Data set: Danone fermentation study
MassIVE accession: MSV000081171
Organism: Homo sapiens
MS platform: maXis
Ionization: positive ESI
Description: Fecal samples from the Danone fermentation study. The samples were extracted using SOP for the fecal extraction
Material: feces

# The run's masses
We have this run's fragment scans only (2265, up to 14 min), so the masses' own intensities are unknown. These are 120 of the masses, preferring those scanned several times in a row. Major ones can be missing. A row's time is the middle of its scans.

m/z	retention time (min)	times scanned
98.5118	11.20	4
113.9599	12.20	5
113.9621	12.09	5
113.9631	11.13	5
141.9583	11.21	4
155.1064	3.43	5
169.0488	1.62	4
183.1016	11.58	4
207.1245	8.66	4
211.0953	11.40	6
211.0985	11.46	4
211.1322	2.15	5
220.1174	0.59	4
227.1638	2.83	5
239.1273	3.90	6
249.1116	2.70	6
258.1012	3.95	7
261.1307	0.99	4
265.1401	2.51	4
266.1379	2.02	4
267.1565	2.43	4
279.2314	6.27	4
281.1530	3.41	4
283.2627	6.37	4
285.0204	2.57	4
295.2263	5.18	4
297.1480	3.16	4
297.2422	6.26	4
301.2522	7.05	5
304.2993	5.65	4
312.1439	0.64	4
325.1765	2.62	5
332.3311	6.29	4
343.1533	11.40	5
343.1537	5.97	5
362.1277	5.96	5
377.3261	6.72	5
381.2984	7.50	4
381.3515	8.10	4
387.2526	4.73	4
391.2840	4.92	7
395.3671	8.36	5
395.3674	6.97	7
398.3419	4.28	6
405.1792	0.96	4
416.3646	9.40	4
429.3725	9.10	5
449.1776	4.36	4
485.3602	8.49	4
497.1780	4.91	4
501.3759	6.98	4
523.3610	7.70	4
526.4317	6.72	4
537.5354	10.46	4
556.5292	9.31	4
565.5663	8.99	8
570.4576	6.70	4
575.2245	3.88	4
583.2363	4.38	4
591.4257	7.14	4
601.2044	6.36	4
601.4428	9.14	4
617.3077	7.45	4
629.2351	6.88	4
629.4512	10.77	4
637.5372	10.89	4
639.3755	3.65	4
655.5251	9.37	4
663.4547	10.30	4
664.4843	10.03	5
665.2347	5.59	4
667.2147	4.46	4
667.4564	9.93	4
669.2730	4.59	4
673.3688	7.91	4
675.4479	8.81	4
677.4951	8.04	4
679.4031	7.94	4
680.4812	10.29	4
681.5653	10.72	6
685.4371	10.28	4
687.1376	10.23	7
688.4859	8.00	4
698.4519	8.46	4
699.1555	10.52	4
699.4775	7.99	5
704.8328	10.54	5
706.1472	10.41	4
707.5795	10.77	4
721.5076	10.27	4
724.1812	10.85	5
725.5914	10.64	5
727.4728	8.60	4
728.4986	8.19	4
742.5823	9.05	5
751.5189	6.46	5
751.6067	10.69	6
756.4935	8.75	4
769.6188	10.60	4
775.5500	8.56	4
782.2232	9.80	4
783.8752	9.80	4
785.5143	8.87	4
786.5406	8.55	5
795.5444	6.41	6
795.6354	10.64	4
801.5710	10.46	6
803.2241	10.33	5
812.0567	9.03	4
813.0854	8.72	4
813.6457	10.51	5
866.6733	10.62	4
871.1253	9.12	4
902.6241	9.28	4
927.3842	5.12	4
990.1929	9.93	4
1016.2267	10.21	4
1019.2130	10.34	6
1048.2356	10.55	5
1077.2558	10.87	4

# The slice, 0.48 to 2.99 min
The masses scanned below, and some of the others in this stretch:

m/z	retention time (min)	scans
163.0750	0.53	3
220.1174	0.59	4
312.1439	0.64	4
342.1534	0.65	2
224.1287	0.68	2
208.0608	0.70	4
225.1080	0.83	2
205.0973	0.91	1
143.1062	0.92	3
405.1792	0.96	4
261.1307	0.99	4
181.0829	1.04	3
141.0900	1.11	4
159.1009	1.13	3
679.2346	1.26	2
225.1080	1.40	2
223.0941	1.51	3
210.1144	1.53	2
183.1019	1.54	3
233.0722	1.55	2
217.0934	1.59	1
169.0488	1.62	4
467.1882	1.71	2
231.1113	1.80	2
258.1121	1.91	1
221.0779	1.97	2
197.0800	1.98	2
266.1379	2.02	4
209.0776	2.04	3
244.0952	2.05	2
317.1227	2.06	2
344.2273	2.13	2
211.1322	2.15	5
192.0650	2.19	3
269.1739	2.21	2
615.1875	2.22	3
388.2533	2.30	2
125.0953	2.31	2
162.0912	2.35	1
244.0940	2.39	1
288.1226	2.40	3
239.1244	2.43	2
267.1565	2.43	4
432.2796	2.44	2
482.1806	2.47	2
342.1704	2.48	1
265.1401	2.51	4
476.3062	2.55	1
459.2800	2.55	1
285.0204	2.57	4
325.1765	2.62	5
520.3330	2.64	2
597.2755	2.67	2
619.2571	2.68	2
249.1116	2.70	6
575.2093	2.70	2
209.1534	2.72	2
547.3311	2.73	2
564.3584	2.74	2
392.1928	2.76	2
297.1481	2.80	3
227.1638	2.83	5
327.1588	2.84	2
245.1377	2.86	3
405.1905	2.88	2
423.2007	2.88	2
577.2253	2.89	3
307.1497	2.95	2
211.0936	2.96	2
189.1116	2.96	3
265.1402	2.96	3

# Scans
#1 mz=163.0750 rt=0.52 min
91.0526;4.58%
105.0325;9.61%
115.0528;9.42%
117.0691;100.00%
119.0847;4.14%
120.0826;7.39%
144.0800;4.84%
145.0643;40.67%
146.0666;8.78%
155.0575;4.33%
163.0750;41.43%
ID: Likely formula C10H10O2 ([M+H]+, ion C10H11O2+). A better scan would help confirm this. Confidence 0.85.
Structure candidates for C10H10O2 [M+H]+, most likely first:
.alpha.-Methyl cinnamic acid, CC(=Cc1ccccc1)C(=O)O: 0.04
2-hydroxy-3-methyl-2,3-dihydroinden-1-one, CC1c2ccccc2C(=O)C1O: 0.03
Benzoylacetone, CC(=O)CC(=O)c1ccccc1: 0.03
not listed: 0.90
Annotated peaks:
105.0325 C7H5O+
117.0691 C9H9+
119.0847 C9H11+
145.0643 C10H9O+
163.0750 C10H11O2+ (precursor)

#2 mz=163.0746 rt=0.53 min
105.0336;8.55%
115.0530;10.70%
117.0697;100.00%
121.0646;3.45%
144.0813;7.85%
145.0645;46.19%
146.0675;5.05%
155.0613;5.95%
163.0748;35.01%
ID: Likely formula C10H10O2 ([M+H]+, ion C10H11O2+). Confidence 0.93.
Annotated peaks:
105.0336 C7H5O+
115.0530 C9H7+
117.0697 C9H9+
145.0645 C10H9O+
163.0748 C10H11O2+ (precursor)

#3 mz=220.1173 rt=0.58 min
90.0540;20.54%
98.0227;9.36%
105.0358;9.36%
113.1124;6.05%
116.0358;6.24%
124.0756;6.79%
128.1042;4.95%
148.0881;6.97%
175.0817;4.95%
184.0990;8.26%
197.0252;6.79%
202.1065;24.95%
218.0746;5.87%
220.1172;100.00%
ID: Tentatively pantothenic acid, CC(C)(CO)C(O)C(=O)NCCC(=O)O (C9H17NO5, [M+H]+).

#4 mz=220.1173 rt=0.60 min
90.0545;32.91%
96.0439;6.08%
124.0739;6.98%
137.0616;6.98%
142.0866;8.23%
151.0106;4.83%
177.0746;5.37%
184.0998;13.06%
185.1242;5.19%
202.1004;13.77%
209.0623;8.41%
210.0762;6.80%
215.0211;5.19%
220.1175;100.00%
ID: Tentatively pantothenic acid, CC(C)(CO)C(O)C(=O)NCCC(=O)O (C9H17NO5, [M+H]+).

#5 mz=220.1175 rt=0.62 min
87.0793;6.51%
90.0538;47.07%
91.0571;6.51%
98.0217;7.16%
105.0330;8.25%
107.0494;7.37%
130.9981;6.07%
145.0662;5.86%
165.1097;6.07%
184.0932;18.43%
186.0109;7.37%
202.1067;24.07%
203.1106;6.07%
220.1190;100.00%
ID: Tentatively pantothenic acid, CC(C)(CO)C(O)C(=O)NCCC(=O)O (C9H17NO5, [M+H]+).

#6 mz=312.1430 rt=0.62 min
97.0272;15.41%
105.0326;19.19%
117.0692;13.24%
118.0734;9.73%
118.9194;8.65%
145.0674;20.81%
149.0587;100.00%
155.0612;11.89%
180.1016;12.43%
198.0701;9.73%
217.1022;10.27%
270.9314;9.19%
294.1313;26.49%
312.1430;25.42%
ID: Neutral losses: H2O to 294.1313, C5H8O4 to 180.1016. Tentative formulas, best first: C15H22NO6+, score 0.93. If right, neutral C15H21NO6, [M+H]+. Assuming C15H22NO6+: assigned product ions: 294.1313 C15H20NO5+, 180.1016 C10H14NO2+, 149.0587 C9H9O2+, 117.0692 C9H9+, 105.0326 C7H5O+, 97.0272 C5H5O2+.

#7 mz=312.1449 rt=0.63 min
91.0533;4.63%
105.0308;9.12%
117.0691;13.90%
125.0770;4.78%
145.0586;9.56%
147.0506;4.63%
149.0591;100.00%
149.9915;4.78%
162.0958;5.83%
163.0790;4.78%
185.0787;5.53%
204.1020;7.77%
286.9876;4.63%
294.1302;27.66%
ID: Small ions: 117.0691 C9H9+.

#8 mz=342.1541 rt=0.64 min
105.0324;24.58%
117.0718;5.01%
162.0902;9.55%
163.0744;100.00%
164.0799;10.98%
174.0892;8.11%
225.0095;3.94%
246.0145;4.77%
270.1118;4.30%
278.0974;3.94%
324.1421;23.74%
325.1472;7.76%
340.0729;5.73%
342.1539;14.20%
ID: Neutral losses: H2O to 324.1421. Tentative formulas, best first: C16H24NO7+, score 0.91. If right, neutral C16H23NO7, [M+H]+. Assuming C16H24NO7+: assigned ions: 324.1421 C16H22NO6+, 270.1118 C16H16NO3+, 163.0744 C10H11O2+, 162.0902 C10H12NO+, 105.0324 C7H5O+.

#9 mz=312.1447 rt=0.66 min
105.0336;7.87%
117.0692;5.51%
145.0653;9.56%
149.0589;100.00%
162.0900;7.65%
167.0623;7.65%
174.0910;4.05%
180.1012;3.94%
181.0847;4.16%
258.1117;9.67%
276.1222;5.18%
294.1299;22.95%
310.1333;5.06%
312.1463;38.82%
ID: Best ion formula, uncertain: C15H22NO6+. Confidence 0.57.
Annotated peaks:
105.0336 C7H5O+
117.0692 C9H9+
145.0653 C10H9O+
149.0589 C9H9O2+
162.0900 C10H12NO+
174.0910 C11H12NO+
181.0847 C10H13O3+
258.1117 C15H16NO3+
276.1222 C15H18NO4+
312.1463 C15H22NO6+ (precursor)

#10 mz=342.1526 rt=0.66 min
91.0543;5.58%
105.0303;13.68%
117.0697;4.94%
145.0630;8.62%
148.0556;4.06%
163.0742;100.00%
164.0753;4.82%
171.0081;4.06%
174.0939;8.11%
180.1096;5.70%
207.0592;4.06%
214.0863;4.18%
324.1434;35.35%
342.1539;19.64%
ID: Best ion formula, uncertain: C16H24NO7+. Confidence 0.61.
Annotated peaks:
91.0543 C7H7+
117.0697 C9H9+
163.0742 C10H11O2+
214.0863 C13H12NO2+
324.1434 C16H22NO6+
342.1539 C16H24NO7+ (precursor)

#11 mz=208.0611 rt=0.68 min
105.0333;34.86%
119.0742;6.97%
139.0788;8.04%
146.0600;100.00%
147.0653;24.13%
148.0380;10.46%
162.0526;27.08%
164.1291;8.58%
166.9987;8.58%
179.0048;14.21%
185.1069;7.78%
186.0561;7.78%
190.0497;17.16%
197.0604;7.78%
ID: Best ion formula, uncertain: C10H10NO4+. Confidence 0.82.
Structure candidates for C10H9NO4 [M+H]+, most likely first:
1-hydroxy-2-methyl-3-oxoisoindole-1-carboxylic acid, CN1C(=O)c2ccccc2C1(O)C(=O)O: 0.11
not listed: 0.89
Annotated peaks:
105.0333 C7H5O+
146.0600 C9H8NO+
148.0380 C8H6NO2+
190.0497 C10H8NO3+

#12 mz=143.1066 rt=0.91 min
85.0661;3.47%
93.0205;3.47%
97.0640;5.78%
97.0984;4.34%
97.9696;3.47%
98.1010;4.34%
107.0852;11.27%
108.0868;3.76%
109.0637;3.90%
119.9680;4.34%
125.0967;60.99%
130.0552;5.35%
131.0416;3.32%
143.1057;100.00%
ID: Likely formula C8H14O2 ([M+H]+, ion C8H15O2+). Confidence 0.93.
Structure candidates for C8H14O2 [M+H]+, most likely first:
CCCC1CCCC(=O)O1: 0.28
2-hydroxy-2,5,5-trimethylcyclopentan-1-one, CC1(C)CCC(C)(O)C1=O: 0.07
6,7-dimethyloxepan-2-one, CC1CCCC(=O)OC1C: 0.07
not listed: 0.58
Annotated peaks:
97.0640 C6H9O+
107.0852 C8H11+
109.0637 C7H9O+
125.0967 C8H13O+
143.1057 C8H15O2+ (precursor)

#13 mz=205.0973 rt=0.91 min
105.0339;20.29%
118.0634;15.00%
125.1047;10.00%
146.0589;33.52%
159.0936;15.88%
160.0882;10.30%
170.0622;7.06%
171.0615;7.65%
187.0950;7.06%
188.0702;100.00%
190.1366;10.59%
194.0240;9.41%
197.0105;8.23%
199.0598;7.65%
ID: Likely formula C11H12N2O2 ([M+H]+, ion C11H13N2O2+). Confidence 0.90.
Structure candidates for C11H12N2O2 [M+H]+, most likely first:
Tryptophan, NC(Cc1c[nH]c2ccccc12)C(=O)O: 0.26
2-(1H-indol-3-ylmethylamino)acetic acid, O=C(O)CNCc1c[nH]c2ccccc12: 0.04
not listed: 0.70
Annotated peaks:
105.0339 C7H5O+
146.0589 C9H8NO+
188.0702 C11H10NO2+

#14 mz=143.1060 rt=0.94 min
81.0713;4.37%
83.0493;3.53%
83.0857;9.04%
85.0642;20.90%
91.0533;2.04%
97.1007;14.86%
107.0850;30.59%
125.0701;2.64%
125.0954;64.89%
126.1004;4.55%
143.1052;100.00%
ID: The ion is C8H15O2+. Confidence 1.00.
Annotated peaks:
83.0493 C5H7O+
83.0857 C6H11+
85.0642 C5H9O+
97.1007 C7H13+
107.0850 C8H11+
125.0954 C8H13O+
143.1052 C8H15O2+ (precursor)

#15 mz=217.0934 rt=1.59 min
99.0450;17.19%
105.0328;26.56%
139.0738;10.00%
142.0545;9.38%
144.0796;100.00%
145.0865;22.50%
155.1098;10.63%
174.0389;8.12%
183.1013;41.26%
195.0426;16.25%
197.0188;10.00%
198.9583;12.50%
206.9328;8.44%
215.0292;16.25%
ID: Small ions: 145.0865 C7H13O3+.

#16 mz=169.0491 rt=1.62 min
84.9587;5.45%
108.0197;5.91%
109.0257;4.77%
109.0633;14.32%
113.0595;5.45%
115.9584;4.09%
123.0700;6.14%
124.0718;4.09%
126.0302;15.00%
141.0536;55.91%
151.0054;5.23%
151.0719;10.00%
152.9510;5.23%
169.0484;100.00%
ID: Likely formula C8H8O4 ([M+H]+, ion C8H9O4+). Confidence 0.91.
Structure candidates for C8H8O4 [M+H]+, most likely first:
2,6-Dimethoxyquinone, COC1=CC(=O)C=C(OC)C1=O: 0.39
Citreopyrone C, COc1cc(=O)oc(C=O)c1C: 0.08
not listed: 0.53
Annotated peaks:
108.0197 C6H4O2+•
113.0595 C6H9O2+
126.0302 C6H6O3+•
141.0536 C7H9O3+
169.0484 C8H9O4+ (precursor)

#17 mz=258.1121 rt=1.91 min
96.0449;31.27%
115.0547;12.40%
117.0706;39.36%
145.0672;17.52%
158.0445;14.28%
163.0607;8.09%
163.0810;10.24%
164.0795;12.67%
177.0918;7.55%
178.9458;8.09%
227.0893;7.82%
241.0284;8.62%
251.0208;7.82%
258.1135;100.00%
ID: Likely formula C15H15NO3 ([M+H]+, ion C15H16NO3+).

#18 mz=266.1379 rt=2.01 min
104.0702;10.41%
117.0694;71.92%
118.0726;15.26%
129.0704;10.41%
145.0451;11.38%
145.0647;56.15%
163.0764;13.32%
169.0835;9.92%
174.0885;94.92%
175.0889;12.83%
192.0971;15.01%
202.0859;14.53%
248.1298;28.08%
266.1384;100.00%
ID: The ion is C14H20NO4+. Confidence 0.97.
Annotated peaks:
104.0702 C4H10NO2+
117.0694 C9H9+
129.0704 C10H9+
145.0647 C10H9O+
202.0859 C12H12NO2+
266.1384 C14H20NO4+ (precursor)

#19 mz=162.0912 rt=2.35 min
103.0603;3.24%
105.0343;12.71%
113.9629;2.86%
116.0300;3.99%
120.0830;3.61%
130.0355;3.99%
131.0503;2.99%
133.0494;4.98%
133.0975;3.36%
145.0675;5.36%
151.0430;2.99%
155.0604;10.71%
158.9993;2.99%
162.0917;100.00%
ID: Best ion formula, uncertain: C10H12NO+.

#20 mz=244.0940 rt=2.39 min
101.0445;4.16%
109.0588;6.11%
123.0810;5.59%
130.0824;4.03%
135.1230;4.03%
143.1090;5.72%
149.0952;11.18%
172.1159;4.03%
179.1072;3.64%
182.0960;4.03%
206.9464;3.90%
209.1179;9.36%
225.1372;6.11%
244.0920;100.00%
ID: Small ions: 123.0810 C8H11O+.

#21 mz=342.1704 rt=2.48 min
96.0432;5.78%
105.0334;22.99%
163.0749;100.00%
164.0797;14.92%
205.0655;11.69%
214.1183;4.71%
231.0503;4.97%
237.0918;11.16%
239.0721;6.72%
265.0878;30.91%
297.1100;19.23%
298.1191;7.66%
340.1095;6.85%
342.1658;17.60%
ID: The ion is C20H24NO4+. Confidence 0.94.
Annotated peaks:
96.0432 C5H6NO+
105.0334 C7H5O+
163.0749 C10H11O2+
237.0918 C16H13O2+
297.1100 C18H17O4+
342.1658 C20H24NO4+ (precursor)

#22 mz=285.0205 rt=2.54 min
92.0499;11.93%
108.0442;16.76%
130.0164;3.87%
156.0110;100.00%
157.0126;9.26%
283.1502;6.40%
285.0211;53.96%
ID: [M+H]+, C10H9ClN4O2S, Nc1ccc(S(=O)(=O)Nc2ccc(Cl)nn2)cc1, Sulfachloropyridazine [level 2] Ambiguous: Sulfaclozine (Nc1ccc(S(=O)(=O)Nc2cncc(Cl)n2)cc1) fits too.
Annotated peaks:
92.0499 C6H6N+
108.0442 C6H6NO+
130.0164 C4H5ClN3+
156.0110 C6H6NO2S+
285.0211 C10H10ClN4O2S+ (precursor)

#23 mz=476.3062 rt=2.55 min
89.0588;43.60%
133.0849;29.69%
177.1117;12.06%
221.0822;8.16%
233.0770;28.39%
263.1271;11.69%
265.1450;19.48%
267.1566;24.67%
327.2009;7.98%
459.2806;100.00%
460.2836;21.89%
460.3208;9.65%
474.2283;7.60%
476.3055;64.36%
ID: Best structure, with high confidence: decaethylene glycol, OCCOCCOCCOCCOCCOCCOCCOCCOCCOCCO (C20H42O11, [M+NH4]+). Confidence 0.90.
Structure candidates for C20H42O11 [M+NH4]+, most likely first:
decaethylene glycol, OCCOCCOCCOCCOCCOCCOCCOCCOCCOCCO: 0.90
not listed: 0.10
Annotated peaks:
89.0588 C4H9O2+
133.0849 C6H13O3+
177.1117 C8H17O4+
327.2009 C14H31O8+
459.2806 C20H43O11+
476.3055 C20H46NO11+ (precursor)

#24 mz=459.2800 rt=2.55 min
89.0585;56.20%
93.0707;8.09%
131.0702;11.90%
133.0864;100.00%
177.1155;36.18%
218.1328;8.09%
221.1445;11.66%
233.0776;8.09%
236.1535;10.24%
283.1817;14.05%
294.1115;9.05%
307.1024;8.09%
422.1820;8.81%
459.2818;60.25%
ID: Elutes with scan 23, and together they fit one molecule, C20H42O11, as [M+NH4]+ there and [M+H]+ here. [M+H]+ of C20H42O11, probably decaethylene glycol, OCCOCCOCCOCCOCCOCCOCCOCCOCCOCCO. Confidence 0.82. Class: Organooxygen compounds.
Structure candidates for C20H42O11 [M+H]+, most likely first:
decaethylene glycol, OCCOCCOCCOCCOCCOCCOCCOCCOCCOCCO: 0.82
not listed: 0.18
Annotated peaks:
89.0585 C4H9O2+
93.0707 C7H9+
131.0702 C6H11O3+
133.0864 C6H13O3+
459.2818 C20H43O11+ (precursor)

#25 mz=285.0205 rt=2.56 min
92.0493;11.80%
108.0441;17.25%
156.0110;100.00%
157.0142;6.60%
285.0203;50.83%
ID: Level 2: Sulfachloropyridazine | C10H9ClN4O2S | [M+H]+ | c1cc(S(=O)(=O)Nc2ccc(Cl)nn2)ccc1N Could also be Sulfaclozine (Nc1ccc(S(=O)(=O)Nc2cncc(Cl)n2)cc1).
Annotated peaks:
92.0493 C6H6N+
108.0441 C6H6NO+
156.0110 C6H6NO2S+
285.0203 C10H10ClN4O2S+ (precursor)

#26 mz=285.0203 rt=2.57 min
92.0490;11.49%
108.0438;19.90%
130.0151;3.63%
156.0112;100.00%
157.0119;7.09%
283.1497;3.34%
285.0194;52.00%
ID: Best structure, with high confidence: Sulfachloropyridazine, Nc1ccc(S(=O)(=O)Nc2ccc(Cl)nn2)cc1 (C10H9ClN4O2S, [M+H]+). Confidence 0.91. Class: Benzene and substituted derivatives.
Structure candidates for C10H9ClN4O2S [M+H]+, most likely first:
Sulfachloropyridazine, Nc1ccc(S(=O)(=O)Nc2ccc(Cl)nn2)cc1: 0.91
Sulfaclozine, Nc1ccc(S(=O)(=O)Nc2cncc(Cl)n2)cc1: 0.04
not listed: 0.05
Annotated peaks:
92.0490 C6H6N+
108.0438 C6H6NO+
156.0112 C6H6NO2S+
285.0194 C10H10ClN4O2S+ (precursor)

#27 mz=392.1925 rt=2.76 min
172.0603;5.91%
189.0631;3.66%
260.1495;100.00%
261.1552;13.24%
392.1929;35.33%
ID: Likely formula C18H25N5O5 ([M+H]+, ion C18H26N5O5+). Confidence 0.94.
Structure candidates for C18H25N5O5 [M+H]+, most likely first:
CCCCCC(O)c1cnc2c3ncn(C4OC(CO)C(O)C4O)c3ncn12 (in silico): 0.19
CCCCCC(O)C#Cc1nc(N)c2ncn(C3OC(CO)C(O)C3O)c2n1: 0.12
not listed: 0.69
Annotated peaks:
260.1495 C13H18N5O+
392.1929 C18H26N5O5+ (precursor)

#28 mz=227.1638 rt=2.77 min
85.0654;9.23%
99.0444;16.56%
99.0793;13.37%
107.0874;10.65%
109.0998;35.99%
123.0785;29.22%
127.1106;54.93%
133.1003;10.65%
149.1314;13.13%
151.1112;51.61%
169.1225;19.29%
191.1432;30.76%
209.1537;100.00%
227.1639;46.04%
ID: The ion is C13H23O3+. Confidence 1.00.
Annotated peaks:
85.0654 C5H9O+
99.0444 C5H7O2+
99.0793 C6H11O+
127.1106 C8H15O+
133.1003 C10H13+
149.1314 C11H17+
151.1112 C10H15O+
169.1225 C10H17O2+
191.1432 C13H19O+
209.1537 C13H21O2+
227.1639 C13H23O3+ (precursor)

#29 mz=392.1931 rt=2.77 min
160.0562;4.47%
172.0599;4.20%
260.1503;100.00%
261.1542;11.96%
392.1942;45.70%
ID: Likely formula C18H25N5O5 ([M+H]+, ion C18H26N5O5+). Confidence 0.95. Class: Purine nucleosides.
Structure candidates for C18H25N5O5 [M+H]+, most likely first:
CCCCCC(O)c1cnc2c3ncn(C4OC(CO)C(O)C4O)c3ncn12 (in silico): 0.19
CCCCCC(O)C#Cc1nc(N)c2ncn(C3OC(CO)C(O)C3O)c2n1: 0.12
not listed: 0.69
Annotated peaks:
172.0599 C7H10NO4+
260.1503 C13H18N5O+
392.1942 C18H26N5O5+ (precursor)

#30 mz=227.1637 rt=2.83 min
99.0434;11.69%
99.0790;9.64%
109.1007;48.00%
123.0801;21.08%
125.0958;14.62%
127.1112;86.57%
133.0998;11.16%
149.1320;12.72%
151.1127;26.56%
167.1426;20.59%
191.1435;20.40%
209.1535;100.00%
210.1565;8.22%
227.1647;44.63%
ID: The ion is C13H23O3+. Confidence 1.00.
Annotated peaks:
99.0434 C5H7O2+
109.1007 C8H13+
123.0801 C8H11O+
125.0958 C8H13O+
127.1112 C8H15O+
133.0998 C10H13+
149.1320 C11H17+
167.1426 C11H19O+
191.1435 C13H19O+
209.1535 C13H21O2+
227.1647 C13H23O3+ (precursor)

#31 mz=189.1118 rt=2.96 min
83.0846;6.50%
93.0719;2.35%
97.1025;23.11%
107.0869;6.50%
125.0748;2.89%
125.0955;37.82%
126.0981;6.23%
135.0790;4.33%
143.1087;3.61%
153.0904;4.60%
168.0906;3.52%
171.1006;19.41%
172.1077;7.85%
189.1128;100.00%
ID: [M+H]+, C9H16O4, C(=O)(O)CCCCCCCC(=O)O, Azelaic acid [level 2] Isomers are not excluded.
Annotated peaks:
83.0846 C6H11+
125.0955 C8H13O+
153.0904 C9H13O2+
171.1006 C9H15O3+
189.1128 C9H17O4+ (precursor)

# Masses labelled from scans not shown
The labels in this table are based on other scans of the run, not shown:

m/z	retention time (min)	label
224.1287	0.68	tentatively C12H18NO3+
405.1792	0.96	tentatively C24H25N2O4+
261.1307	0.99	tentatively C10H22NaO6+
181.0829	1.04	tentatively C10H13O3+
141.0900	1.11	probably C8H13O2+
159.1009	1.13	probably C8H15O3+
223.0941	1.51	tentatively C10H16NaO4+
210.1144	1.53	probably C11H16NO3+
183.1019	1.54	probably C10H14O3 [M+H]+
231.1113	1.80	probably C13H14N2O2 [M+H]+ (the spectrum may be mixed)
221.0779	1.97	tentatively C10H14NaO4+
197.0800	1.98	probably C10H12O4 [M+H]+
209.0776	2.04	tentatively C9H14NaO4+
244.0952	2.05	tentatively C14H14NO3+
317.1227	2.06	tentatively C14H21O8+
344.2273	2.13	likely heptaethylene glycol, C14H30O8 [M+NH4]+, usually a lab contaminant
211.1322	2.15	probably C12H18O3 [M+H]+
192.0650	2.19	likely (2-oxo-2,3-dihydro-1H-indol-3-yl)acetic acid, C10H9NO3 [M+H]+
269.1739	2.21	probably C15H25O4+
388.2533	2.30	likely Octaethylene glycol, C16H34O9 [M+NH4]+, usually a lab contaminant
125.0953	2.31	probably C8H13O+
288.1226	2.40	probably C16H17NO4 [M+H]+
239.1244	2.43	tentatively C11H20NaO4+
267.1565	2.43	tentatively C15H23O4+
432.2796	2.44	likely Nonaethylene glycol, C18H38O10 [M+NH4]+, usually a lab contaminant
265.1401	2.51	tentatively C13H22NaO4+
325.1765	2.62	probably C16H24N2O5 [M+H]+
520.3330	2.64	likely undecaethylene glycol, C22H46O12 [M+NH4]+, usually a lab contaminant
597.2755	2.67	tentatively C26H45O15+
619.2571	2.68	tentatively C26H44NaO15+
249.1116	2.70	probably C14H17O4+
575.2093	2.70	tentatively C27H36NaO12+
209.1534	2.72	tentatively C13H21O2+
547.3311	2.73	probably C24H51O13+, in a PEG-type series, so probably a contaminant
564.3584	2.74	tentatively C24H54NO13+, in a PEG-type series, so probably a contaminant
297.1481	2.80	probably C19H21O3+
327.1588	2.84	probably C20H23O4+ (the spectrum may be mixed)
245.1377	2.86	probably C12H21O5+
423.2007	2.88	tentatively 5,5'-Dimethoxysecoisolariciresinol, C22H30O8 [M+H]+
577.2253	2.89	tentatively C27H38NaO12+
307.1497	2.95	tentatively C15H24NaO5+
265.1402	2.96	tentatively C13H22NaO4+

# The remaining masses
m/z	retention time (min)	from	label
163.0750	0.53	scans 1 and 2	probably C10H10O2 [M+H]+
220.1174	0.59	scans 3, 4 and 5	tentatively pantothenic acid, C9H17NO5 [M+H]+
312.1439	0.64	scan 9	tentatively C15H22NO6+
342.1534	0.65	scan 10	tentatively C16H24NO7+
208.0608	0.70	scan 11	tentatively C10H10NO4+
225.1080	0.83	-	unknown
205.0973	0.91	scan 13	probably C11H12N2O2 [M+H]+
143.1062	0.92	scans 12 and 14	probably C8H14O2 [M+H]+
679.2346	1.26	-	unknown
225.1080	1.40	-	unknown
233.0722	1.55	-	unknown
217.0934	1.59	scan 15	unknown
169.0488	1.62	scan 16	probably C8H8O4 [M+H]+
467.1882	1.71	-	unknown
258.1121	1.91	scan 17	probably C15H15NO3 [M+H]+
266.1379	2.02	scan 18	C14H20NO4+
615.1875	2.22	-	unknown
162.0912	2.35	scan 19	tentatively C10H12NO+
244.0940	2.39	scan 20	unknown
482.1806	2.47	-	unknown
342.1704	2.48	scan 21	C20H24NO4+
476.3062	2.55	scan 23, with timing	probably [M+NH4]+ of the molecule that gives 459.2800 (likely decaethylene glycol), usually a lab contaminant
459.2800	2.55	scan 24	likely decaethylene glycol, C20H42O11 [M+H]+, usually a lab contaminant
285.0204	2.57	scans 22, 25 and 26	putatively Sulfachloropyridazine or an isomer, C10H9ClN4O2S [M+H]+, often an added standard
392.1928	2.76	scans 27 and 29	probably C18H25N5O5 [M+H]+
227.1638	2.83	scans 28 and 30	C13H23O3+
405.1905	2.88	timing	probably [M+H-H2O]+ of the molecule that gives 423.2007 (tentatively 5,5'-Dimethoxysecoisolariciresinol)
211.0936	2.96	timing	probably [M+Na]+ of the molecule that gives 189.1116 (putatively Azelaic acid)
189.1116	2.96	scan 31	putatively Azelaic acid, C9H16O4 [M+H]+

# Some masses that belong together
- At 2.55 min, 2 masses probably come from one molecule, likely decaethylene glycol (C20H42O11), usually a lab contaminant: 459.2800 [M+H]+ and 476.3062 [M+NH4]+.
- At 2.88 min, 2 masses probably come from one molecule, tentatively 5,5'-Dimethoxysecoisolariciresinol (C22H30O8): 423.2007 [M+H]+ and 405.1905 [M+H-H2O]+.
- At 2.96 min, 2 masses probably come from one molecule, putatively Azelaic acid (C9H16O4): 189.1116 [M+H]+ and 211.0936 [M+Na]+.